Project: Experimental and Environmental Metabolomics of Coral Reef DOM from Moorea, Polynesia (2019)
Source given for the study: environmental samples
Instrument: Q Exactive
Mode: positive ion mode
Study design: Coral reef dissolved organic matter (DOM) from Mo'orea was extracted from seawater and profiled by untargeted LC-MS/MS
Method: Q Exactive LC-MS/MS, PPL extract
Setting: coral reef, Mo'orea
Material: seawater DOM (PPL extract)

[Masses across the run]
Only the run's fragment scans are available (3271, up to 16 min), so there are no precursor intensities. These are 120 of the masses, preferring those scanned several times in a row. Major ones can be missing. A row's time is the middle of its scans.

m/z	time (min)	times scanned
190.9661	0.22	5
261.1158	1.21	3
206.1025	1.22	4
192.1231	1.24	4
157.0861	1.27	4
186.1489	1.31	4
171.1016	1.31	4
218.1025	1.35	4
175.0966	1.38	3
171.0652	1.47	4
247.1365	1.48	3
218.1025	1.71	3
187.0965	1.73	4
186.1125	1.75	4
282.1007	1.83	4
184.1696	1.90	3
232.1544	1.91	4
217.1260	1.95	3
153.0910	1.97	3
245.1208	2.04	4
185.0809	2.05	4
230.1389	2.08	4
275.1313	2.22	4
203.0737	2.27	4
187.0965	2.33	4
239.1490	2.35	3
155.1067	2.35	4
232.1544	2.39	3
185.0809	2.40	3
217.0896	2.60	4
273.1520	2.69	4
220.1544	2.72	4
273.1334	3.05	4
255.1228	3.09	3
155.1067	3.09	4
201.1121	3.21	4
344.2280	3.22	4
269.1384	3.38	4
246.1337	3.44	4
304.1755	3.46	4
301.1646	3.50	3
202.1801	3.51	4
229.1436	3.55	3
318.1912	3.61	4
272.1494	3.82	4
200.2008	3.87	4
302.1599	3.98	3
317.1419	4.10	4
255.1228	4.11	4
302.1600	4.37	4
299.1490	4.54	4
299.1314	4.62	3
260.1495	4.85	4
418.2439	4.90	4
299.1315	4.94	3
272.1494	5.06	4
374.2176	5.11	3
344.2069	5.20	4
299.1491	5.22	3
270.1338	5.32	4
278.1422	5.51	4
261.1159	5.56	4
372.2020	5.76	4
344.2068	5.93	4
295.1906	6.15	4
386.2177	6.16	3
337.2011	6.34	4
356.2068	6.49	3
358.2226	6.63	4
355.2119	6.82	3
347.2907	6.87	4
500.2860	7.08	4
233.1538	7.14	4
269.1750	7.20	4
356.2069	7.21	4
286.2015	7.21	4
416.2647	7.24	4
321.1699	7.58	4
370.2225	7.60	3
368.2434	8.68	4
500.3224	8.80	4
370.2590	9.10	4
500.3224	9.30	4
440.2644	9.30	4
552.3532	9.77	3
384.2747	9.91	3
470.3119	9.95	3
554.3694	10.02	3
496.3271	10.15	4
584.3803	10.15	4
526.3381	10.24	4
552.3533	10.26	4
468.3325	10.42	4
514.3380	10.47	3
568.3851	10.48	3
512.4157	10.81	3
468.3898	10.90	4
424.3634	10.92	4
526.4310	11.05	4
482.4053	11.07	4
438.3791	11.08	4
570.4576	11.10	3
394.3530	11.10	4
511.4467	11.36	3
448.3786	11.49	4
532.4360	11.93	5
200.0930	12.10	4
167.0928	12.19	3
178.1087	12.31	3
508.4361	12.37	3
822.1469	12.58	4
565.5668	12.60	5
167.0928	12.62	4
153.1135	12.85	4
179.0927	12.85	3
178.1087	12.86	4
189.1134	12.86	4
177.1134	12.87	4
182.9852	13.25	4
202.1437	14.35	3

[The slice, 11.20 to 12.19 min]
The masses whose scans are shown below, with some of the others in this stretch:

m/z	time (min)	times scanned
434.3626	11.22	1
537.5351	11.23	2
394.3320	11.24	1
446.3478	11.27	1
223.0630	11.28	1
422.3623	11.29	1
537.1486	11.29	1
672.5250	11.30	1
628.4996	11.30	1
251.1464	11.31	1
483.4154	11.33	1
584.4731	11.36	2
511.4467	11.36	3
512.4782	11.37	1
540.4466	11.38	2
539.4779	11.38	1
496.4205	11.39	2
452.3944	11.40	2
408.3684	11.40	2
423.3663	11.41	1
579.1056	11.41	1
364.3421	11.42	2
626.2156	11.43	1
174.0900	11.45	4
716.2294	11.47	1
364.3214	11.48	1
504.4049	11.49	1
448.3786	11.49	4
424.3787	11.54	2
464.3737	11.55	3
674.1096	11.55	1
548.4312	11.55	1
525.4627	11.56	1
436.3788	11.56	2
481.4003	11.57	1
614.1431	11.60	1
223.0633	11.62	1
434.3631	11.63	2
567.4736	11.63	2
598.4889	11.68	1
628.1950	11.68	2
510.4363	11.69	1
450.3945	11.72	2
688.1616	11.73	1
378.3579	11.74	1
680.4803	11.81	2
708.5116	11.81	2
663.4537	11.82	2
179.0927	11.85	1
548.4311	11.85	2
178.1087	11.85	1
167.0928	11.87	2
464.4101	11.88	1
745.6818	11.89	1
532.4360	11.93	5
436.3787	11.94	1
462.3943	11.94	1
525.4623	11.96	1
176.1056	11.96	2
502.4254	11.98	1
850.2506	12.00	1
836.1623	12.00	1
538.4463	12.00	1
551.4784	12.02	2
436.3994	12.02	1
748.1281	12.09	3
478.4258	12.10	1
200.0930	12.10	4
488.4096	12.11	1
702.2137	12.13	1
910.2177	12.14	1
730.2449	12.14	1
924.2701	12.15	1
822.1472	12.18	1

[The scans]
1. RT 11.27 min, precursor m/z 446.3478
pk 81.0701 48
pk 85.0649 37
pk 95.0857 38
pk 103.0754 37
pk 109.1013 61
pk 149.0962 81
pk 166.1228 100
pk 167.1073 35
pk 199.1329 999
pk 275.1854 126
Ion C24H48NO6+, likely [M+NH4]+ of C24H44O6; structure open. Confidence 0.86.
Fragment ions: 275.1854: C14H27O5+ loss of C10H21NO | 199.1329: C11H19O3+ | 166.1228: C10H16NO+ | 109.1013: C8H13+ | 81.0701: C6H9+

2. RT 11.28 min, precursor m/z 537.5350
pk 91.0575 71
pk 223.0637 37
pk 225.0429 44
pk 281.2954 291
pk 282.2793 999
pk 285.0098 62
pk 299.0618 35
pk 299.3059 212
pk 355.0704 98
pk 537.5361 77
Tentatively N-[2-(hexadecanoylamino)ethyl]hexadecanamide, CCCCCCCCCCCCCCCC(=O)NCCNC(=O)CCCCCCCCCCCCCCC or a related isomer (C34H68N2O2, [M+H]+). Confidence 0.57. Likely class: Fatty Acyls.
Fragment ions: 537.5361: C34H69N2O2+ (precursor) | 299.3059: C18H39N2O+ | 282.2793: C18H36NO+ | 281.2954: C18H37N2+

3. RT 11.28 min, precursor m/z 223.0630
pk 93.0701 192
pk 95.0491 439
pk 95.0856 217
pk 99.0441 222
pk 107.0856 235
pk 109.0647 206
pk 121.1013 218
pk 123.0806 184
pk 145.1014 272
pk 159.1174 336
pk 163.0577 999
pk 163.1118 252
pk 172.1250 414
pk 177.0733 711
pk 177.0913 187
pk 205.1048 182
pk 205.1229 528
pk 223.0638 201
Low-mass fragments fit 109.0647 C7H9O+, 107.0856 C8H11+, 99.0441 C5H7O2+, 95.0856 C7H11+, 95.0491 C6H7O+, 93.0701 C7H9+.

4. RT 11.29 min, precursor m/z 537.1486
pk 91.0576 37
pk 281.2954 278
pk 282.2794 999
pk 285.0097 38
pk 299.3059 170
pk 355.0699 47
Likely siloxane background ion. A better scan would help confirm this. Confidence 0.93.

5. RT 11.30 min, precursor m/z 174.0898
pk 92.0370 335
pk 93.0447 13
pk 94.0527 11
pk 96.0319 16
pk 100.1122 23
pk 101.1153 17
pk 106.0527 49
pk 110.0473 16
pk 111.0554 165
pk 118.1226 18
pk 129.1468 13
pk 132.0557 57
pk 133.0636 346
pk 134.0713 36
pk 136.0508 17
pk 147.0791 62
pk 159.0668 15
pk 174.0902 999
Precursor loses HCN to 147.0791. Low-mass fragments fit 134.0713 C7H8N3+, 132.0557 C7H6N3+.

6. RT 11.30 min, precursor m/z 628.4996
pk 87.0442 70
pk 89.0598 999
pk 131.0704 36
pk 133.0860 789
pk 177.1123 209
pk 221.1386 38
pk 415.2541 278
Tentatively CCCCCCCCCCCCCCOCCOCCOCCOCCOCCOCCOCCOCCOCCO or a related isomer (C32H66O10, [M+NH4]+). Confidence 0.65. Likely class: Organooxygen compounds.
Fragment ions: 415.2541: C18H39O10+ | 177.1123: C8H17O4+ | 89.0598: C4H9O2+ | 87.0442: C4H7O2+

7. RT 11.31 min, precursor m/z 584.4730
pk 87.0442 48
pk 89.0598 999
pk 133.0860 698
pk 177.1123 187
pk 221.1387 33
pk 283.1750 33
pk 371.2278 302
Tentatively CCCCCCCCCCCCCCOCCOCCOCCOCCOCCOCCOCCOCCO or a related isomer (C30H62O9, [M+NH4]+). Confidence 0.60. Likely class: Organooxygen compounds.
Fragment ions: 371.2278: C16H35O9+ | 177.1123: C8H17O4+ | 89.0598: C4H9O2+ | 87.0442: C4H7O2+

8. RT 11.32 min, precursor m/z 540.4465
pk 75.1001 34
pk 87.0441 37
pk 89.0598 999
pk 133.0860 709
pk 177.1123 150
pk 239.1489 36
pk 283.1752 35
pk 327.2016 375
Tentatively CCCCCCCCCCCCCCOCCOCCOCCOCCOCCOCCOCCO or a related isomer (C28H58O8, [M+NH4]+). Confidence 0.61. Likely class: Organooxygen compounds.
Fragment ions: 327.2016: C14H31O8+

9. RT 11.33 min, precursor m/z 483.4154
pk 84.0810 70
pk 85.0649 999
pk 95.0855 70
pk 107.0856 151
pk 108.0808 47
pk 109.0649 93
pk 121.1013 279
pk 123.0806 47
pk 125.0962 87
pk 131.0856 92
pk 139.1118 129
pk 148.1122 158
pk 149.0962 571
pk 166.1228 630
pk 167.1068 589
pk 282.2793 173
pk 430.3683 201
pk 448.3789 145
Ion C28H55N2O4+, likely [M+NH4]+ of C28H51NO4; structure open. Confidence 0.79.
Fragment ions: 448.3789: C28H50NO3+ loss of H2O + NH3 | 430.3683: C28H48NO2+ loss of 2 H2O + NH3 | 282.2793: C18H36NO+ | 166.1228: C10H16NO+ | 148.1122: C10H14N+ | 139.1118: C9H15O+ | 131.0856: C10H11+ | 109.0649: C7H9O+ | 108.0808: C7H10N+ | 107.0856: C8H11+ | 95.0855: C7H11+ | 85.0649: C5H9O+ | 84.0810: C5H10N+

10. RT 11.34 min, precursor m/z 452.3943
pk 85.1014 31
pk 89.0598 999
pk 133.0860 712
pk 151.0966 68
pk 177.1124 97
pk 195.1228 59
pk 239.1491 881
[M+NH4]+ of C24H50O6; probably CCCCCCCCCCCCCCOCCOCCOCCOCCOCCO or a near isomer. Confidence 0.75. Likely class: Organooxygen compounds.
Fragment ions: 239.1491: C10H23O6+ | 195.1228: C8H19O5+ | 151.0966: C6H15O4+

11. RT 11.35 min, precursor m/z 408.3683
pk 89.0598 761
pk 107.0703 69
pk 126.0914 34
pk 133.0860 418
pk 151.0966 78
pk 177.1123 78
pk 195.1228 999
Tentatively 2-[2-[2-(2-tetradecoxyethoxy)ethoxy]ethoxy]ethanol, CCCCCCCCCCCCCCOCCOCCOCCOCCO or a related isomer (C22H46O5, [M+NH4]+). Confidence 0.64. Likely class: Organooxygen compounds.
Fragment ions: 195.1228: C8H19O5+ | 151.0966: C6H15O4+ | 107.0703: C4H11O3+

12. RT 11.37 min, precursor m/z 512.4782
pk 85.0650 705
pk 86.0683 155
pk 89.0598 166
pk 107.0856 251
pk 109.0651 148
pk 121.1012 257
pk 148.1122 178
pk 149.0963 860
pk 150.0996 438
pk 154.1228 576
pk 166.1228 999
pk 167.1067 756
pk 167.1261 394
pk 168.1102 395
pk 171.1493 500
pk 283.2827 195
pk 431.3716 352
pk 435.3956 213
Formula candidates: C30H62N3O3+ 0.27. Low-mass fragments fit 171.1493 C9H19N2O+, 166.1228 C10H16NO+, 154.1228 C9H16NO+, 148.1122 C10H14N+, 109.0651 C7H9O+, 107.0856 C8H11+, 89.0598 C4H9O2+, 85.0650 C5H9O+. Commonly read as 89.0598 (polyethylene glycol unit), though other structures fit.

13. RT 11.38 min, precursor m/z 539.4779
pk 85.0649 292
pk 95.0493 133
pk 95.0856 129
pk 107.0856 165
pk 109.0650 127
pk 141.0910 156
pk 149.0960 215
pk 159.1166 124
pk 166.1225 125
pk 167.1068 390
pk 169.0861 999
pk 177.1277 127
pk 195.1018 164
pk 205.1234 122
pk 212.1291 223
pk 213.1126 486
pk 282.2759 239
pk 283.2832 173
Tentative composition C32H63N2O4+. Confidence 0.56.
Fragment ions: 213.1126: C11H17O4+ | 212.1291: C11H18NO3+ | 205.1234: C13H17O2+ | 195.1018: C11H15O3+ | 177.1277: C12H17O+ | 169.0861: C9H13O3+ | 166.1225: C10H16NO+ | 159.1166: C12H15+ | 141.0910: C8H13O2+ | 109.0650: C7H9O+ | 107.0856: C8H11+ | 95.0856: C7H11+ | 95.0493: C6H7O+ | 85.0649: C5H9O+

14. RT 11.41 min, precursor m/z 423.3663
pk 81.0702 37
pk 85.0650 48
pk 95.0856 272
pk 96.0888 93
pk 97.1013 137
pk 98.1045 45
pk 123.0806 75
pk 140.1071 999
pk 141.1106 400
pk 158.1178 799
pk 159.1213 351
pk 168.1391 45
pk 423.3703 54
Ion C26H48NO3+, likely [M+H]+ of C26H47NO3; structure open. The selected precursor is its M+1 isotope peak. Confidence 0.77.

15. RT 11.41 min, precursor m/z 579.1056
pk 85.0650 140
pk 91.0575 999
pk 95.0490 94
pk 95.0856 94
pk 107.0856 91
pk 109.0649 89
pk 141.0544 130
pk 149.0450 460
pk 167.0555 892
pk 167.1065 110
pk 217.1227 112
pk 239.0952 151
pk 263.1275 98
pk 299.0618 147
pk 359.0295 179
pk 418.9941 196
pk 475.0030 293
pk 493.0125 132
Likely siloxane background ion. A better scan would help confirm this. Confidence 0.93.

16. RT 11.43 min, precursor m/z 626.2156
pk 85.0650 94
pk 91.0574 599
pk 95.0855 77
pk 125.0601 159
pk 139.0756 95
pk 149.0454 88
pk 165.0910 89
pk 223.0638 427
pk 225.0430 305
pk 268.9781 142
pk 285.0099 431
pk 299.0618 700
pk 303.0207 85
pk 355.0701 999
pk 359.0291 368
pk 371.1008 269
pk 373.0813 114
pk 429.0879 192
Likely siloxane background ion. Confidence 0.95.

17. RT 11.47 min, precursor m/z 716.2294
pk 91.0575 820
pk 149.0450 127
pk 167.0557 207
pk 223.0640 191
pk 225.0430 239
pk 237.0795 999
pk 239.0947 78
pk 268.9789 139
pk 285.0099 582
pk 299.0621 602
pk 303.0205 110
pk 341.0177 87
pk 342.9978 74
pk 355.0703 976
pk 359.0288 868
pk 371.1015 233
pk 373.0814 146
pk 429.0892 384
Likely siloxane background ion. Confidence 0.95.

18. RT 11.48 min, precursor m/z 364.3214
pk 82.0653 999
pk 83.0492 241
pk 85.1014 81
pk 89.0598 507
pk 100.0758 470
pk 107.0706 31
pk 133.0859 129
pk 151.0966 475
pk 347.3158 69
Ion formula C23H42NO2+; adduct and structure open. A better scan would help confirm this. Confidence 0.96.
Fragment ions: 100.0758: C5H10NO+ | 85.1014: C6H13+ | 83.0492: C5H7O+ | 82.0653: C5H8N+

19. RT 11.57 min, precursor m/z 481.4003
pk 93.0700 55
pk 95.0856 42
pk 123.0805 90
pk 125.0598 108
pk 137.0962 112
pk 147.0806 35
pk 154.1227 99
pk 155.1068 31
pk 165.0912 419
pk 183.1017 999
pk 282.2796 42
Tentative composition C28H53N2O4+. This ion alone may not settle the call. Confidence 0.87.
Fragment ions: 282.2796: C18H36NO+ loss of C10H17NO3 | 183.1017: C10H15O3+ | 154.1227: C9H16NO+ | 95.0856: C7H11+ | 93.0700: C7H9+

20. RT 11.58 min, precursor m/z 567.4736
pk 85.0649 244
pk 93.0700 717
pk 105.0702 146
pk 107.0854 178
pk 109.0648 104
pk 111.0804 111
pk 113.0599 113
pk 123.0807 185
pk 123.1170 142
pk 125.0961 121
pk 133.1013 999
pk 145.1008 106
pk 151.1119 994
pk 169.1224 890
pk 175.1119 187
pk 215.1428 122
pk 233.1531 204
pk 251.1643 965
Low-mass fragments fit 169.1224 C10H17O2+, 151.1119 C10H15O+, 123.1170 C9H15+, 113.0599 C6H9O2+, 111.0804 C7H11O+, 109.0648 C7H9O+, 107.0854 C8H11+, 105.0702 C8H9+, 93.0700 C7H9+, 85.0649 C5H9O+.

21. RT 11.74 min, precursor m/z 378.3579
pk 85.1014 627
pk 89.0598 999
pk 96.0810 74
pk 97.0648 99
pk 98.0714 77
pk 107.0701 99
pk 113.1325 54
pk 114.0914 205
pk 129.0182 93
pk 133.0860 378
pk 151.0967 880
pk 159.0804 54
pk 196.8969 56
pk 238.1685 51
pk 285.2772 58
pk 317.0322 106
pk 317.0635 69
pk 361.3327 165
Ion formula C21H48NO4+; adduct and structure open. Confidence 1.00. Likely class: Organooxygen compounds.
Fragment ions: 361.3327: C21H45O4+ loss of NH3 | 151.0967: C6H15O4+ | 113.1325: C8H17+ | 107.0701: C4H11O3+ | 97.0648: C6H9O+ | 85.1014: C6H13+

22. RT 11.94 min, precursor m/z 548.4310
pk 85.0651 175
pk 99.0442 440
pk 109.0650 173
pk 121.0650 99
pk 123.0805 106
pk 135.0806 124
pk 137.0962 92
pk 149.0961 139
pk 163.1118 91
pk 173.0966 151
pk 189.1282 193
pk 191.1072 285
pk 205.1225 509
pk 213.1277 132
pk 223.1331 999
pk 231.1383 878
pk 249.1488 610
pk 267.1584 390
Ion formula C33H58NO5+; adduct and structure open. Confidence 0.97.
Fragment ions: 267.1584: C15H23O4+ | 249.1488: C15H21O3+ | 231.1383: C15H19O2+ | 223.1331: C13H19O3+ | 213.1277: C15H17O+ | 205.1225: C13H17O2+ | 191.1072: C12H15O2+ | 189.1282: C13H17O+ | 173.0966: C12H13O+ | 163.1118: C11H15O+ | 109.0650: C7H9O+ | 99.0442: C5H7O2+ | 85.0651: C5H9O+

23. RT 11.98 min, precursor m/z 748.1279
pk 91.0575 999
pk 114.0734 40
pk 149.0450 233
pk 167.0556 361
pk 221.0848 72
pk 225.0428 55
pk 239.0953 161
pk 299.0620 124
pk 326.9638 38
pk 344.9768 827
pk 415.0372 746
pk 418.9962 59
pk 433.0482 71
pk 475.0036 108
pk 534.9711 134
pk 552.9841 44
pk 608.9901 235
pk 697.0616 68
Likely siloxane background ion. Confidence 0.95.

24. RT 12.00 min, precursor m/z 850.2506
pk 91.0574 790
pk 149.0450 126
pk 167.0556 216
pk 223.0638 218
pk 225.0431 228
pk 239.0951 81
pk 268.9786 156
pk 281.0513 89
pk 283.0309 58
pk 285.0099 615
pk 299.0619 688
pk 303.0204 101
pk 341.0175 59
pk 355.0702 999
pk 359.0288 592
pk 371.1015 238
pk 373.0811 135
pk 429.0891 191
Likely siloxane background ion. Confidence 0.95.

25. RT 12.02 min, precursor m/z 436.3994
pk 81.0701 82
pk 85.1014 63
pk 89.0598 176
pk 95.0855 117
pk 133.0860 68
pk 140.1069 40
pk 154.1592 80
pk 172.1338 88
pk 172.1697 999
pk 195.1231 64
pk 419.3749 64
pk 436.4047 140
Tentative composition C24H54NO5+. Confidence 0.87. Likely class: Organooxygen compounds.
Fragment ions: 436.4047: C24H54NO5+ (precursor) | 419.3749: C24H51O5+ loss of NH3 | 195.1231: C8H19O5+ | 172.1697: C10H22NO+ | 172.1338: C9H18NO2+ | 154.1592: C10H20N+ | 95.0855: C7H11+ | 85.1014: C6H13+ | 81.0701: C6H9+

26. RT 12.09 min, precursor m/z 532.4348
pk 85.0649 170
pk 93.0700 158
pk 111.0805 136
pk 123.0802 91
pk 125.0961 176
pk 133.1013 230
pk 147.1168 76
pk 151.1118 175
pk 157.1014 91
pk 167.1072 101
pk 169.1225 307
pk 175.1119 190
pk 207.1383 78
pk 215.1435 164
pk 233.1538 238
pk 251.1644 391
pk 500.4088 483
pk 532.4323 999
Formula candidates: C33H58NO4+ 0.60. Under C33H58NO4+: peaks explained: 500.4088 C32H54NO3+, 251.1644 C15H23O3+, 233.1538 C15H21O2+, 215.1435 C15H19O+, 207.1383 C13H19O2+, 175.1119 C12H15O+, 169.1225 C10H17O2+, 157.1014 C12H13+, 151.1118 C10H15O+, 147.1168 C11H15+, 111.0805 C7H11O+, 93.0700 C7H9+, 85.0649 C5H9O+. Precursor loses CH4O to 500.4088.

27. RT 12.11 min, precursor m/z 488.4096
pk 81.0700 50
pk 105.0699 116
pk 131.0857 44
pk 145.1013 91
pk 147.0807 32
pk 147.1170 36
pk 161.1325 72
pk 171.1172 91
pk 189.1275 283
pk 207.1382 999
Tentative composition C31H54NO3+. Confidence 0.80.
Fragment ions: 207.1382: C13H19O2+ | 189.1275: C13H17O+ | 171.1172: C13H15+ | 161.1325: C12H17+ | 131.0857: C10H11+ | 105.0699: C8H9+ | 81.0700: C6H9+

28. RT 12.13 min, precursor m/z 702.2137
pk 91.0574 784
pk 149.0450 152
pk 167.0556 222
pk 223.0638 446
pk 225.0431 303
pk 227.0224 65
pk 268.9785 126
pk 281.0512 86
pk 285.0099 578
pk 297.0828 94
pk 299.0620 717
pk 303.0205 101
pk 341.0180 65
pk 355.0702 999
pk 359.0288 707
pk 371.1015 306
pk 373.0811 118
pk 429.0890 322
Likely siloxane background ion. Confidence 0.95.

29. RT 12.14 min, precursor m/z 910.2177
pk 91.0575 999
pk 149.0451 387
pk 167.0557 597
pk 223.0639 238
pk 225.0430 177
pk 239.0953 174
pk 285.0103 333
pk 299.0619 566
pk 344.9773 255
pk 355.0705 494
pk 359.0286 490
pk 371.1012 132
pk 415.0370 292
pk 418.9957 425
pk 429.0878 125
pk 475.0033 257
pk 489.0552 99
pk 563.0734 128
Likely siloxane background ion. Confidence 0.95.

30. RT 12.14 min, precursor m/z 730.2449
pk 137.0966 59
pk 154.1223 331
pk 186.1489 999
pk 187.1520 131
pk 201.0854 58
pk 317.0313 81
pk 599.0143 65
Low-mass fragments fit 154.1223 C9H16NO+.

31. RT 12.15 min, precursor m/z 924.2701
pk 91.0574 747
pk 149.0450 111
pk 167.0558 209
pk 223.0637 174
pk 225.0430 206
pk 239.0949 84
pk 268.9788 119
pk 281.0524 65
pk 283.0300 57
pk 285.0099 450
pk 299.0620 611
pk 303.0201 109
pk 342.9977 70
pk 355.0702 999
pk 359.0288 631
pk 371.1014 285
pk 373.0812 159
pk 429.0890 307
Likely siloxane background ion. Confidence 0.95.

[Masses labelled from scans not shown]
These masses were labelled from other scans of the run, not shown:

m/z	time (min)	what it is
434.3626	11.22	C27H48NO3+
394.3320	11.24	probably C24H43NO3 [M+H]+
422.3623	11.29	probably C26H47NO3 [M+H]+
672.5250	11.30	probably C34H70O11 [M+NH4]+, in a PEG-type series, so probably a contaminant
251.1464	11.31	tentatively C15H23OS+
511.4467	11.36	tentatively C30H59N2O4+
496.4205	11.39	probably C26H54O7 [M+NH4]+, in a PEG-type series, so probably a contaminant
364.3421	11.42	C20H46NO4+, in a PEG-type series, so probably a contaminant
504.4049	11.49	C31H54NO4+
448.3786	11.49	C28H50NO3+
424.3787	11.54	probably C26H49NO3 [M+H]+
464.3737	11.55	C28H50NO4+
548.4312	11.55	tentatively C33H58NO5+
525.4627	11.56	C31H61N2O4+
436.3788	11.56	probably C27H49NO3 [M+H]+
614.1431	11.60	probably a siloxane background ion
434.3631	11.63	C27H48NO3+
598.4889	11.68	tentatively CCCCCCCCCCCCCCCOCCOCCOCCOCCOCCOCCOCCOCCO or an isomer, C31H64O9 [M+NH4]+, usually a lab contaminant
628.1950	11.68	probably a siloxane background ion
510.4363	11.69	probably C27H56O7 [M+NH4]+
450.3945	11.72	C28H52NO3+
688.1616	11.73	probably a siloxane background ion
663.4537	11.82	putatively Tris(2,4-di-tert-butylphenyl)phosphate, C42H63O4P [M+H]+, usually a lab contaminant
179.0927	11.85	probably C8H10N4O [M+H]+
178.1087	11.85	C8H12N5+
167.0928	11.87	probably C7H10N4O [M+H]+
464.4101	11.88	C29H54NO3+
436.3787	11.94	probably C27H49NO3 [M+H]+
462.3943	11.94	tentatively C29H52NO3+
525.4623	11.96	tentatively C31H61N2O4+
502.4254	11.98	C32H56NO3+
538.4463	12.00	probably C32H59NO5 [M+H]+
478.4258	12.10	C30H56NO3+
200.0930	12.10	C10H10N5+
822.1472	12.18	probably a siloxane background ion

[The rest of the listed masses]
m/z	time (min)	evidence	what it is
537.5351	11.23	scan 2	tentatively N-[2-(hexadecanoylamino)ethyl]hexadecanamide or an isomer, C34H68N2O2 [M+H]+, usually a lab contaminant
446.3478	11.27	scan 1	probably C24H44O6 [M+NH4]+
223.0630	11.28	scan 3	unlabelled
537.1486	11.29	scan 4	probably a siloxane background ion
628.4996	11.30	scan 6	tentatively CCCCCCCCCCCCCCOCCOCCOCCOCCOCCOCCOCCOCCOCCO or an isomer, C32H66O10 [M+NH4]+, usually a lab contaminant
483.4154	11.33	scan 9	probably C28H51NO4 [M+NH4]+
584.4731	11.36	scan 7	tentatively CCCCCCCCCCCCCCOCCOCCOCCOCCOCCOCCOCCOCCO or an isomer, C30H62O9 [M+NH4]+, usually a lab contaminant
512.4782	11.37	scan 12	unlabelled
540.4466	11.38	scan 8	tentatively CCCCCCCCCCCCCCOCCOCCOCCOCCOCCOCCOCCO or an isomer, C28H58O8 [M+NH4]+, usually a lab contaminant
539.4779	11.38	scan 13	tentatively C32H63N2O4+
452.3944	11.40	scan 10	likely CCCCCCCCCCCCCCOCCOCCOCCOCCOCCO or an isomer, C24H50O6 [M+NH4]+, usually a lab contaminant
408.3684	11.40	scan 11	tentatively 2-[2-[2-(2-tetradecoxyethoxy)ethoxy]ethoxy]ethanol or an isomer, C22H46O5 [M+NH4]+, usually a lab contaminant
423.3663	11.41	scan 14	perhaps an isotope peak of C26H48NO3+
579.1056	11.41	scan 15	probably a siloxane background ion
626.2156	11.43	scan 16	probably a siloxane background ion
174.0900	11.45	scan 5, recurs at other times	unlabelled (perhaps background, or a peak's tail)
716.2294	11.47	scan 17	probably a siloxane background ion
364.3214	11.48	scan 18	probably C23H42NO2+
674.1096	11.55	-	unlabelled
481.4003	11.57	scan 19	tentatively C28H53N2O4+
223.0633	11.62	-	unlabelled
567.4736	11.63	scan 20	unlabelled
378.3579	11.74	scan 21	C21H48NO4+
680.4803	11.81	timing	probably [M+NH4]+ of the molecule that gives 663.4537 (putatively Tris(2,4-di-tert-butylphenyl)phosphate), usually a lab contaminant
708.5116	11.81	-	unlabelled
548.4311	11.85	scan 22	C33H58NO5+
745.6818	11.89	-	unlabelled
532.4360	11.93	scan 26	unlabelled
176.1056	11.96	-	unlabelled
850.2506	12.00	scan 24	probably a siloxane background ion
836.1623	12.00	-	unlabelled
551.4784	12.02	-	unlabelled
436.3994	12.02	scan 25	tentatively C24H54NO5+
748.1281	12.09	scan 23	probably a siloxane background ion
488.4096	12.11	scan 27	tentatively C31H54NO3+
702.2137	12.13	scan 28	probably a siloxane background ion
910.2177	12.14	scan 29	probably a siloxane background ion
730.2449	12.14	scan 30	unlabelled
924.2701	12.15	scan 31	probably a siloxane background ion

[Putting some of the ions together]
- At 11.82 min, 2 masses probably come from one molecule, putatively Tris(2,4-di-tert-butylphenyl)phosphate (C42H63O4P), usually a lab contaminant: 663.4537 [M+H]+ and 680.4803 [M+NH4]+.